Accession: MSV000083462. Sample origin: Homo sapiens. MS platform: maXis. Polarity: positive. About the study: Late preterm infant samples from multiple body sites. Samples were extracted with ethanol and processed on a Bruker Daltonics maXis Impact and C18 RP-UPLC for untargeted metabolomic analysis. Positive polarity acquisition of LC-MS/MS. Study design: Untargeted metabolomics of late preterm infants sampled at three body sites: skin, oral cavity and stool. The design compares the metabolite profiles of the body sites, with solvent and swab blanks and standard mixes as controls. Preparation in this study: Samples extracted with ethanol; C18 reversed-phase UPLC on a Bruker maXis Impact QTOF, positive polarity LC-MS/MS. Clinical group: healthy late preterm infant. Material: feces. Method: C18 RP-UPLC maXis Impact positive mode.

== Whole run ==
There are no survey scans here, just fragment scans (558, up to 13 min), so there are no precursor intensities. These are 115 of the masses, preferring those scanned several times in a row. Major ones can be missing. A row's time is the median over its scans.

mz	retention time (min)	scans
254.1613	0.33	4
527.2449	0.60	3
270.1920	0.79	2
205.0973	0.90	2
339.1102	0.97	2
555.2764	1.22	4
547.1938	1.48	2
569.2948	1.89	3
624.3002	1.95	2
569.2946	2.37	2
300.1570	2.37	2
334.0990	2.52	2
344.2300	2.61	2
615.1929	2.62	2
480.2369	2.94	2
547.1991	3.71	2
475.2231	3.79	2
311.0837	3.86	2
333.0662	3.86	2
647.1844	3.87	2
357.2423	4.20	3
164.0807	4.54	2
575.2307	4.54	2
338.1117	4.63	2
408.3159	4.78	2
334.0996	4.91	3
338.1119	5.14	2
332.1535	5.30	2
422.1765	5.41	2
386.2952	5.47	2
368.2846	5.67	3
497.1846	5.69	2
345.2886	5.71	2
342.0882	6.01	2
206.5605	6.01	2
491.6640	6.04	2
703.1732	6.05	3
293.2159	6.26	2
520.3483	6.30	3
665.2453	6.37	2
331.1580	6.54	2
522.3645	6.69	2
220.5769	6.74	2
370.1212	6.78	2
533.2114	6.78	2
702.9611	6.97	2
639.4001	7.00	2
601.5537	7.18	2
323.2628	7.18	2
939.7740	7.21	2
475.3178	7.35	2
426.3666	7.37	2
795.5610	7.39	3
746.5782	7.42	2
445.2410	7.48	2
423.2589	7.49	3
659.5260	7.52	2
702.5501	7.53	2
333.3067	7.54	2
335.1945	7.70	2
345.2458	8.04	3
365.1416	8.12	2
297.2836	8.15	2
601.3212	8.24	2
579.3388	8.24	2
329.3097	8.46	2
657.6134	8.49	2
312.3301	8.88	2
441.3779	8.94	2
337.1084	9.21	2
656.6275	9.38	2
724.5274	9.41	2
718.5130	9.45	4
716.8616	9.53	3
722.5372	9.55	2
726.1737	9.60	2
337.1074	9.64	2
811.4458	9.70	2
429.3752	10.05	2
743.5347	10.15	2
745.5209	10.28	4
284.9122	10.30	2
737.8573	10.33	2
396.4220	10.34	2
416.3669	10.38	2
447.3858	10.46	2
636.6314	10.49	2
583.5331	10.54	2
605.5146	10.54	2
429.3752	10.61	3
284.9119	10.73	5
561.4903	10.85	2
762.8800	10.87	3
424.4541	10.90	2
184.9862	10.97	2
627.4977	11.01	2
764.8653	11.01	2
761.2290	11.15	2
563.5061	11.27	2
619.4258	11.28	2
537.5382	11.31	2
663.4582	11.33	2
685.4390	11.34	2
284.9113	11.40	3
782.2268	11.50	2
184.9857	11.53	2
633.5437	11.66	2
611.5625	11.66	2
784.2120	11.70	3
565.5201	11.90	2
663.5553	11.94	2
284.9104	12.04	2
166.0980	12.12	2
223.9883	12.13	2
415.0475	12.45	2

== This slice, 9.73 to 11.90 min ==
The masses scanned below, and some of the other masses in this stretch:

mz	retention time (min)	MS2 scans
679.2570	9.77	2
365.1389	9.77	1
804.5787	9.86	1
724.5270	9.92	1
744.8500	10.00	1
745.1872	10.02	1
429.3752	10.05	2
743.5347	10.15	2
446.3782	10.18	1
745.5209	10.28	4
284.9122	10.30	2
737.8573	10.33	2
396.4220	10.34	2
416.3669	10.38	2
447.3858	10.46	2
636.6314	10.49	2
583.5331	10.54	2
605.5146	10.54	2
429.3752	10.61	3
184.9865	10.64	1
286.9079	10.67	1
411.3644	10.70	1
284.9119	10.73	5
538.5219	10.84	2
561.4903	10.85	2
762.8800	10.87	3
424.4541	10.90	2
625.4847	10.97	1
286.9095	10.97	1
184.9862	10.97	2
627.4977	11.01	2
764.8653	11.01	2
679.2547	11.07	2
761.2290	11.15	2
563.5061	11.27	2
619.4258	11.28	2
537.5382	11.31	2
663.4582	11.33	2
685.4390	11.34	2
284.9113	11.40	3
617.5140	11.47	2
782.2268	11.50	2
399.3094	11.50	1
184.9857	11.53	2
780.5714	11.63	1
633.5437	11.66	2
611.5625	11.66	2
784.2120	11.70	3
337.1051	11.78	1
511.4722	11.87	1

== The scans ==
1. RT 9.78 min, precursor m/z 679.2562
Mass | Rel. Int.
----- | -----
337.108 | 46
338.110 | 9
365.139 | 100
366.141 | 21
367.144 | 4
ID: Tentative formulas, best first: C28H43N2O17+, score 0.08. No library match.

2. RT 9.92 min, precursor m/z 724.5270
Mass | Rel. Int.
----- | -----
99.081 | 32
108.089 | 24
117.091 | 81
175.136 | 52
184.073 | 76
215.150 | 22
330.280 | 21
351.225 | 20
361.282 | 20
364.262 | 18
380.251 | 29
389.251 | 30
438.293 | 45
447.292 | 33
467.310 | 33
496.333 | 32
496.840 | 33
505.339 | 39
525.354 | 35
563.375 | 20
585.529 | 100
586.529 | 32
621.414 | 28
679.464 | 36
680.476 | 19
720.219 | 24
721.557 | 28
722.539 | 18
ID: Best ion formula, uncertain: C41H75NO7P+. Estimated probability 0.57.
Peak assignments: m/z 99.081 C6H11O+; m/z 117.091 C6H13O2+; m/z 184.073 C5H15NO4P+; m/z 330.280 C22H36NO+; m/z 447.292 C23H44O6P+; m/z 467.310 C23H48O7P+; m/z 585.529 C39H69O3+

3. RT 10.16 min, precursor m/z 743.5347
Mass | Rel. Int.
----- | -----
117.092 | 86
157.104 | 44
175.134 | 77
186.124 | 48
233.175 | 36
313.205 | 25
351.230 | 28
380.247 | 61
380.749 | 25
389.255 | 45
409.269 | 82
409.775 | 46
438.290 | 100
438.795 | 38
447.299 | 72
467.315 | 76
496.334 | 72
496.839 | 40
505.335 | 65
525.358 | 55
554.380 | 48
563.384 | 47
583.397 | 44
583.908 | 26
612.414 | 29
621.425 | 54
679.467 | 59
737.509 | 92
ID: Formula: undetermined. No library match.

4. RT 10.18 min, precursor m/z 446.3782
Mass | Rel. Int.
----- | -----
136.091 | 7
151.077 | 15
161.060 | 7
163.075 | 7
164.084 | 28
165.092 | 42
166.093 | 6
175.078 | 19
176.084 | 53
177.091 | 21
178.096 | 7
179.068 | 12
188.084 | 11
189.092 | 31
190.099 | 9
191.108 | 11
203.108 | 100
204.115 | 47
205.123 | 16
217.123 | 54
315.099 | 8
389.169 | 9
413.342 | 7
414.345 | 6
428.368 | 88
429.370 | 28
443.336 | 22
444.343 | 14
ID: Precursor loses H2O to 428.368. Tentative formulas, best first: C27H48N3O2+, score 0.34. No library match.

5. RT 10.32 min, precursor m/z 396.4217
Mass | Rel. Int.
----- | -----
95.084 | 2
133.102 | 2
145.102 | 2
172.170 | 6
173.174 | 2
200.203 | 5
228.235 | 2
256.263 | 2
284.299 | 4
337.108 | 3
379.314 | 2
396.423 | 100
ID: Ion formula C26H54NO+; adduct and structure open. A better scan would help confirm this. Estimated probability 0.92.
Structure candidates for C26H53NO [M+H]+, most likely first: 0.23 N-octadecyloctanamide, CCCCCCCCCCCCCCCCCCNC(=O)CCCCCCC; 0.12 2,3-dimethyl-N-octadecylhexanamide, CCCCCCCCCCCCCCCCCCNC(=O)C(C)C(C)CCC; 0.04 2-ethyl-N-octadecylhexanamide, CCCCCCCCCCCCCCCCCCNC(=O)C(CC)CCCC; 0.61 none of these
Peak assignments: m/z 172.170 C10H22NO+; m/z 200.203 C12H26NO+; m/z 228.235 C14H30NO+; m/z 256.263 C16H34NO+; m/z 284.299 C18H38NO+; m/z 396.423 C26H54NO+ (precursor)

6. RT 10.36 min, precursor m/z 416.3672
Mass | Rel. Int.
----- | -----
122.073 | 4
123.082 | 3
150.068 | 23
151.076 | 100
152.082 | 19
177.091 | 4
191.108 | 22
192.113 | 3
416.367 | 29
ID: Tentative formulas, best first: C24H51NO2P+, score 0.30. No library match.

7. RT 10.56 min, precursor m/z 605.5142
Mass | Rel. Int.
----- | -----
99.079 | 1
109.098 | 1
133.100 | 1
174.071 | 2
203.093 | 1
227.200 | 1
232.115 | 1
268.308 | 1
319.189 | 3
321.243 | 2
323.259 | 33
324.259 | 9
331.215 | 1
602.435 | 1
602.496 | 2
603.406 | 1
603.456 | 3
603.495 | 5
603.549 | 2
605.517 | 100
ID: C36H70NaO5+; most likely C36H70O5 as [M+Na]+. No structure assigned. This ion alone may not settle the call. Estimated probability 0.86.

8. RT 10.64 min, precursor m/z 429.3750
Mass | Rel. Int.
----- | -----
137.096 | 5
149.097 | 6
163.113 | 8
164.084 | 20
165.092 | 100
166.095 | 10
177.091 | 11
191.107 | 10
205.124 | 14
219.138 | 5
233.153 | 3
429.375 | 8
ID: C29H49O2+; most likely C29H48O2 as [M+H]+. No structure assigned. Estimated probability 0.74. Class: Prenol lipids.
Peak assignments: m/z 137.096 C9H13O+; m/z 149.097 C10H13O+; m/z 163.113 C11H15O+; m/z 165.092 C10H13O2+; m/z 177.091 C11H13O2+; m/z 191.107 C12H15O2+; m/z 205.124 C13H17O2+; m/z 219.138 C14H19O2+; m/z 429.375 C29H49O2+ (precursor)

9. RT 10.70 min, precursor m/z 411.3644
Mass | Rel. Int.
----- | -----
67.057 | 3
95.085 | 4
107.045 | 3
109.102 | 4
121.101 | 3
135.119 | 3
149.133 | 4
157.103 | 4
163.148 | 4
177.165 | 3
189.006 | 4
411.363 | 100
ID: Ion formula C29H47O+; adduct and structure open. Estimated probability 0.96. Class: Steroids and steroid derivatives. A better scan would help confirm this.
Structure candidates, most likely first: 0.21 Stigmasta-3,5-dien-7-one, CCC(CCC(C)C1CCC2C3C(=O)C=C4C=CCCC4(C)C3CCC12C)C(C)C as [M+H]+; 0.05 CCC(CCC(C)C1CCC2C3C(=O)C=C4CC(O)CCC4(C)C3CCC12C)C(C)C as [M+H-H2O]+; 0.04 CCC(CCC(C)C1CCC2C3=CC=C4CC(O)C=CC4(C)C3CCC21C)C(C)C as [M+H]+; 0.70 none of these
Peak assignments: m/z 95.085 C7H11+; m/z 109.102 C8H13+; m/z 121.101 C9H13+; m/z 135.119 C10H15+; m/z 149.133 C11H17+; m/z 157.103 C12H13+; m/z 163.148 C12H19+; m/z 177.165 C13H21+; m/z 411.363 C29H47O+ (precursor)

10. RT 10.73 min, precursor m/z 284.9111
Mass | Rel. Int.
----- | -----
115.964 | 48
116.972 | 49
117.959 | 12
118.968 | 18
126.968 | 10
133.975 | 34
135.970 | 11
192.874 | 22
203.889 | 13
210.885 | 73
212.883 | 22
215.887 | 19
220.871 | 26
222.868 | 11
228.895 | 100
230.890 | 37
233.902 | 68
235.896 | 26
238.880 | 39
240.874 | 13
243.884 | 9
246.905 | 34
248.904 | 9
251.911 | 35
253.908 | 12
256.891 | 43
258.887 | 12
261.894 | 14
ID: Reads as inorganic or metal-containing ion. Estimated probability 0.80.

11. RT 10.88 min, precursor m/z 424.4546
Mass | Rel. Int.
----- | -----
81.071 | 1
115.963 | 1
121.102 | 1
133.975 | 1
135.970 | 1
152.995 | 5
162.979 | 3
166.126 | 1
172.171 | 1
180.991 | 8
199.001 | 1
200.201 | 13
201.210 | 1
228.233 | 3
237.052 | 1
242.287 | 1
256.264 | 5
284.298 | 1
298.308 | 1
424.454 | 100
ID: C28H58NO+; most likely C28H57NO as [M+H]+. No structure assigned. A better scan would help confirm this. Estimated probability 0.87.
Structure candidates for C28H57NO [M+H]+, most likely first: 0.11 N-hexadecyldodecanamide, CCCCCCCCCCCCCCCCNC(=O)CCCCCCCCCCC; 0.10 N-octadecyldecanamide, CCCCCCCCCCCCCCCCCCNC(=O)CCCCCCCCC; 0.06 N-dodecylhexadecanamide, CCCCCCCCCCCCCCCC(=O)NCCCCCCCCCCCC; 0.73 none of these
Peak assignments: m/z 81.071 C6H9+; m/z 121.102 C9H13+; m/z 172.171 C10H22NO+; m/z 200.201 C12H26NO+; m/z 228.233 C14H30NO+; m/z 242.287 C16H36N+; m/z 256.264 C16H34NO+; m/z 284.298 C18H38NO+; m/z 298.308 C19H40NO+; m/z 424.454 C28H58NO+ (precursor)

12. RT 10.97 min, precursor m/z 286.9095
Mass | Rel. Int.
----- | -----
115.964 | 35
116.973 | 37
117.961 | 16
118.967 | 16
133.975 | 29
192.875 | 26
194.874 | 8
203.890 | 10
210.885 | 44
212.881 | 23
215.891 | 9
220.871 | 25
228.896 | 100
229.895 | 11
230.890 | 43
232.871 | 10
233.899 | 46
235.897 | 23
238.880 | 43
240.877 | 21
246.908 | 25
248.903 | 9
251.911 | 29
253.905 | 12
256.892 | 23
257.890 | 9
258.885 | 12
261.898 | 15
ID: Reads as inorganic or metal-containing ion. Estimated probability 0.80.

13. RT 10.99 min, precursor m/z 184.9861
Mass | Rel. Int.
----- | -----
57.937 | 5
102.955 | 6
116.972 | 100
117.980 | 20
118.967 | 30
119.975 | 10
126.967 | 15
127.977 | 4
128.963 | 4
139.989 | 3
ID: Reads as inorganic or metal-containing ion. Estimated probability 0.80.

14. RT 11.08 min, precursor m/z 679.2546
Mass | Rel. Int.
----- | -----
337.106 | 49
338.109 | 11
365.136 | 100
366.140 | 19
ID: Tentative formulas, best first: C40H39O10+, score 0.13. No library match.

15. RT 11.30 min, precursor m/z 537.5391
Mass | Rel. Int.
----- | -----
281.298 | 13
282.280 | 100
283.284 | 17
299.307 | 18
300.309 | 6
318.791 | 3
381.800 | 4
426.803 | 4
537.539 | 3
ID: [M+H]+ of C34H68N2O2; a weak lead is N-[2-(hexadecanoylamino)ethyl]hexadecanamide, CCCCCCCCCCCCCCCC(=O)NCCNC(=O)CCCCCCCCCCCCCCC or something close to it. Estimated probability 0.66. Class: Fatty Acyls.
Peak assignments: m/z 281.298 C18H37N2+; m/z 282.280 C18H36NO+; m/z 299.307 C18H39N2O+; m/z 537.539 C34H69N2O2+ (precursor)

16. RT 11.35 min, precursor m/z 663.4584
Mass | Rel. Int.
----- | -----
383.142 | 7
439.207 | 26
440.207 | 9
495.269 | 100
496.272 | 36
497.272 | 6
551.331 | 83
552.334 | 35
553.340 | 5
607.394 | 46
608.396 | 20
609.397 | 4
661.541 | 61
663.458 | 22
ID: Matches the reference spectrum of Tris(2,4-di-tert-butylphenyl)phosphate. Formula C42H63O4P, ion [M+H]+, structure CC(C)(C)c1ccc(OP(=O)(Oc2ccc(C(C)(C)C)cc2C(C)(C)C)Oc2ccc(C(C)(C)C)cc2C(C)(C)C)c(C(C)(C)C)c1. Class: Organic acids and derivatives > Organic phosphoric acids and derivatives.
Peak assignments: m/z 383.142 C22H24O4P+; m/z 439.207 C26H32O4P+; m/z 495.269 C30H40O4P+; m/z 551.331 C34H48O4P+; m/z 607.394 C38H56O4P+ loss of C4H8; m/z 663.458 C42H64O4P+ (precursor)

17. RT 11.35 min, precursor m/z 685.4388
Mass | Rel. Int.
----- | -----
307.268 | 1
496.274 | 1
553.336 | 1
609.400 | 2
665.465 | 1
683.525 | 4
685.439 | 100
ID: Comes out with scan 16, and the two masses fit one molecule, C42H63O4P, as [M+H]+ there and [M+Na]+ here. That would make the ion C42H63NaO4P+.

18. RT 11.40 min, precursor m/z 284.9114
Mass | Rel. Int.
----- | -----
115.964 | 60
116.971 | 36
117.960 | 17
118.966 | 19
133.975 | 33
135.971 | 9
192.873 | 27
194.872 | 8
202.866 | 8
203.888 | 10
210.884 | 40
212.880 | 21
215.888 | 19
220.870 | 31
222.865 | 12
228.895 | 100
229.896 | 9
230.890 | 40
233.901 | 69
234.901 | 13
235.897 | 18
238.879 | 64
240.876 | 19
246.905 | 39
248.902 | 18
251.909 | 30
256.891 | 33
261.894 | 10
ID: Reads as inorganic or metal-containing ion. Estimated probability 0.80.

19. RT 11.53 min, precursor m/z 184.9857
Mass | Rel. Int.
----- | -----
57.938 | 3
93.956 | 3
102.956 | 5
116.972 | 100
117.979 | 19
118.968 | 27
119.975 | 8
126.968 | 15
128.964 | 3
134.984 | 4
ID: Reads as inorganic or metal-containing ion. Estimated probability 0.80.

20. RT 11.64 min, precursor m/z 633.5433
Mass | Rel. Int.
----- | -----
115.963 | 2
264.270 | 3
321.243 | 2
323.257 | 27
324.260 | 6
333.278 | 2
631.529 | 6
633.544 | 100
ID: Best ion formula, uncertain: C40H73O5+. A better scan would help confirm this. Estimated probability 0.73.
Peak assignments: m/z 321.243 C20H33O3+; m/z 323.257 C20H35O3+; m/z 333.278 C22H37O2+; m/z 633.544 C40H73O5+ (precursor)

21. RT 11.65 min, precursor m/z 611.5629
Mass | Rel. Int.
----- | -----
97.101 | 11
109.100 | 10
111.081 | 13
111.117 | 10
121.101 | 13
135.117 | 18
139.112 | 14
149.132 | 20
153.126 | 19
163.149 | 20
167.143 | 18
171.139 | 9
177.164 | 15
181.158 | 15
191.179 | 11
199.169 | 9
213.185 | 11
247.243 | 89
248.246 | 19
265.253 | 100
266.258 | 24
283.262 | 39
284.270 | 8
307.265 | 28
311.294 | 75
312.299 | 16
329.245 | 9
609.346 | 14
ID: Best ion formula, uncertain: C38H75O5+. Estimated probability 0.58.
Peak assignments: m/z 97.101 C7H13+; m/z 109.100 C8H13+; m/z 111.081 C7H11O+; m/z 111.117 C8H15+; m/z 121.101 C9H13+; m/z 135.117 C10H15+; m/z 139.112 C9H15O+; m/z 149.132 C11H17+; m/z 153.126 C10H17O+; m/z 163.149 C12H19+; m/z 167.143 C11H19O+; m/z 171.139 C10H19O2+; m/z 177.164 C13H21+; m/z 181.158 C12H21O+; m/z 191.179 C14H23+; m/z 199.169 C12H23O2+; m/z 213.185 C13H25O2+; m/z 247.243 C18H31+; m/z 265.253 C18H33O+; m/z 283.262 C18H35O2+; m/z 307.265 C20H35O2+; m/z 311.294 C20H39O2+

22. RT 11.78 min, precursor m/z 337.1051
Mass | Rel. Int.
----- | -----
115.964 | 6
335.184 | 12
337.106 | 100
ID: Best ion formula, uncertain: C27H13+. May be an in-source fragment.

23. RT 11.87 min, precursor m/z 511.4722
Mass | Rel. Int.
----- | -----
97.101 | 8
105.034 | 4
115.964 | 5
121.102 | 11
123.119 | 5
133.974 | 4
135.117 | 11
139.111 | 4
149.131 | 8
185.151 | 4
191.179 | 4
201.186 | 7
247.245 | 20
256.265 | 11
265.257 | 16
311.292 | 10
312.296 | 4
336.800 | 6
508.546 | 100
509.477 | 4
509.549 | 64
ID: Best ion formula, uncertain: C32H63O4+. Much of the strong signal is not assigned to this ion.

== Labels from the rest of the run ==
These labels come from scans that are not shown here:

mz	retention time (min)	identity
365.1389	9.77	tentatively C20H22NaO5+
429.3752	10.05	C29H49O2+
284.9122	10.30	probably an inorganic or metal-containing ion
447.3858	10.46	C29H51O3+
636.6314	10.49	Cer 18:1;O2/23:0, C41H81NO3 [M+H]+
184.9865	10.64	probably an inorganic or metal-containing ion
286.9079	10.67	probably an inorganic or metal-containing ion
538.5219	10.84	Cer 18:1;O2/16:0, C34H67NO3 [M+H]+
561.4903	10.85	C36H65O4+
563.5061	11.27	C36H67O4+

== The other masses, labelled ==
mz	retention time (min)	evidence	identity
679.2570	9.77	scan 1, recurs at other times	unlabelled (perhaps background, or a peak's tail)
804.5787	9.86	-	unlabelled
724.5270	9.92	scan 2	tentatively C41H75NO7P+
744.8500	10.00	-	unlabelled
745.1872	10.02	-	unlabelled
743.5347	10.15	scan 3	unlabelled
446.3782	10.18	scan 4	unlabelled
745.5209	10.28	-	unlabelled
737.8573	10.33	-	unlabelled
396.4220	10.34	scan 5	probably C26H54NO+
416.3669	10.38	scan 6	unlabelled
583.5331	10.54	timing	probably [M+H]+ of the molecule that gives 605.5146 (C36H70O5)
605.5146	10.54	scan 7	probably C36H70O5 [M+Na]+
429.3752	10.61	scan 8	probably C29H48O2 [M+H]+
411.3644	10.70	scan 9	probably C29H47O+
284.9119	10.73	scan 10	probably an inorganic or metal-containing ion
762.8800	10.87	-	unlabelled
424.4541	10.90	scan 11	probably C28H57NO [M+H]+
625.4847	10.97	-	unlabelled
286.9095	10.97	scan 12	probably an inorganic or metal-containing ion
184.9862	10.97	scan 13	probably an inorganic or metal-containing ion
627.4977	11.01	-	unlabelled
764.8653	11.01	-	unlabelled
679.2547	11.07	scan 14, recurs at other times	unlabelled (perhaps background, or a peak's tail)
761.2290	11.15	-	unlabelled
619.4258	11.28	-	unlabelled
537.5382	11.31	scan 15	tentatively N-[2-(hexadecanoylamino)ethyl]hexadecanamide or an isomer, C34H68N2O2 [M+H]+, usually a lab contaminant
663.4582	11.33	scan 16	putatively Tris(2,4-di-tert-butylphenyl)phosphate, C42H63O4P [M+H]+, usually a lab contaminant
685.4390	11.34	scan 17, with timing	probably [M+Na]+ of the molecule that gives 663.4582 (putatively Tris(2,4-di-tert-butylphenyl)phosphate), usually a lab contaminant
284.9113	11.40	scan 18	probably an inorganic or metal-containing ion
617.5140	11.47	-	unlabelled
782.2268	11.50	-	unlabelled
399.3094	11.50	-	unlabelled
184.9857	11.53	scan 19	probably an inorganic or metal-containing ion
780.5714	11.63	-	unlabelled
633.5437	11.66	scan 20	tentatively C40H73O5+
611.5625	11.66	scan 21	tentatively C38H75O5+
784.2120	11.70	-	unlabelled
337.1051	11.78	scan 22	tentatively C27H13+
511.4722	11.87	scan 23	tentatively C32H63O4+ (the spectrum may be mixed)

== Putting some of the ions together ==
- At 10.54 min, 2 masses probably come from one molecule, C36H70O5: 605.5146 [M+Na]+ and 583.5331 [M+H]+.
- At 11.33 min, 2 masses probably come from one molecule, putatively Tris(2,4-di-tert-butylphenyl)phosphate (C42H63O4P), usually a lab contaminant: 663.4582 [M+H]+ and 685.4390 [M+Na]+.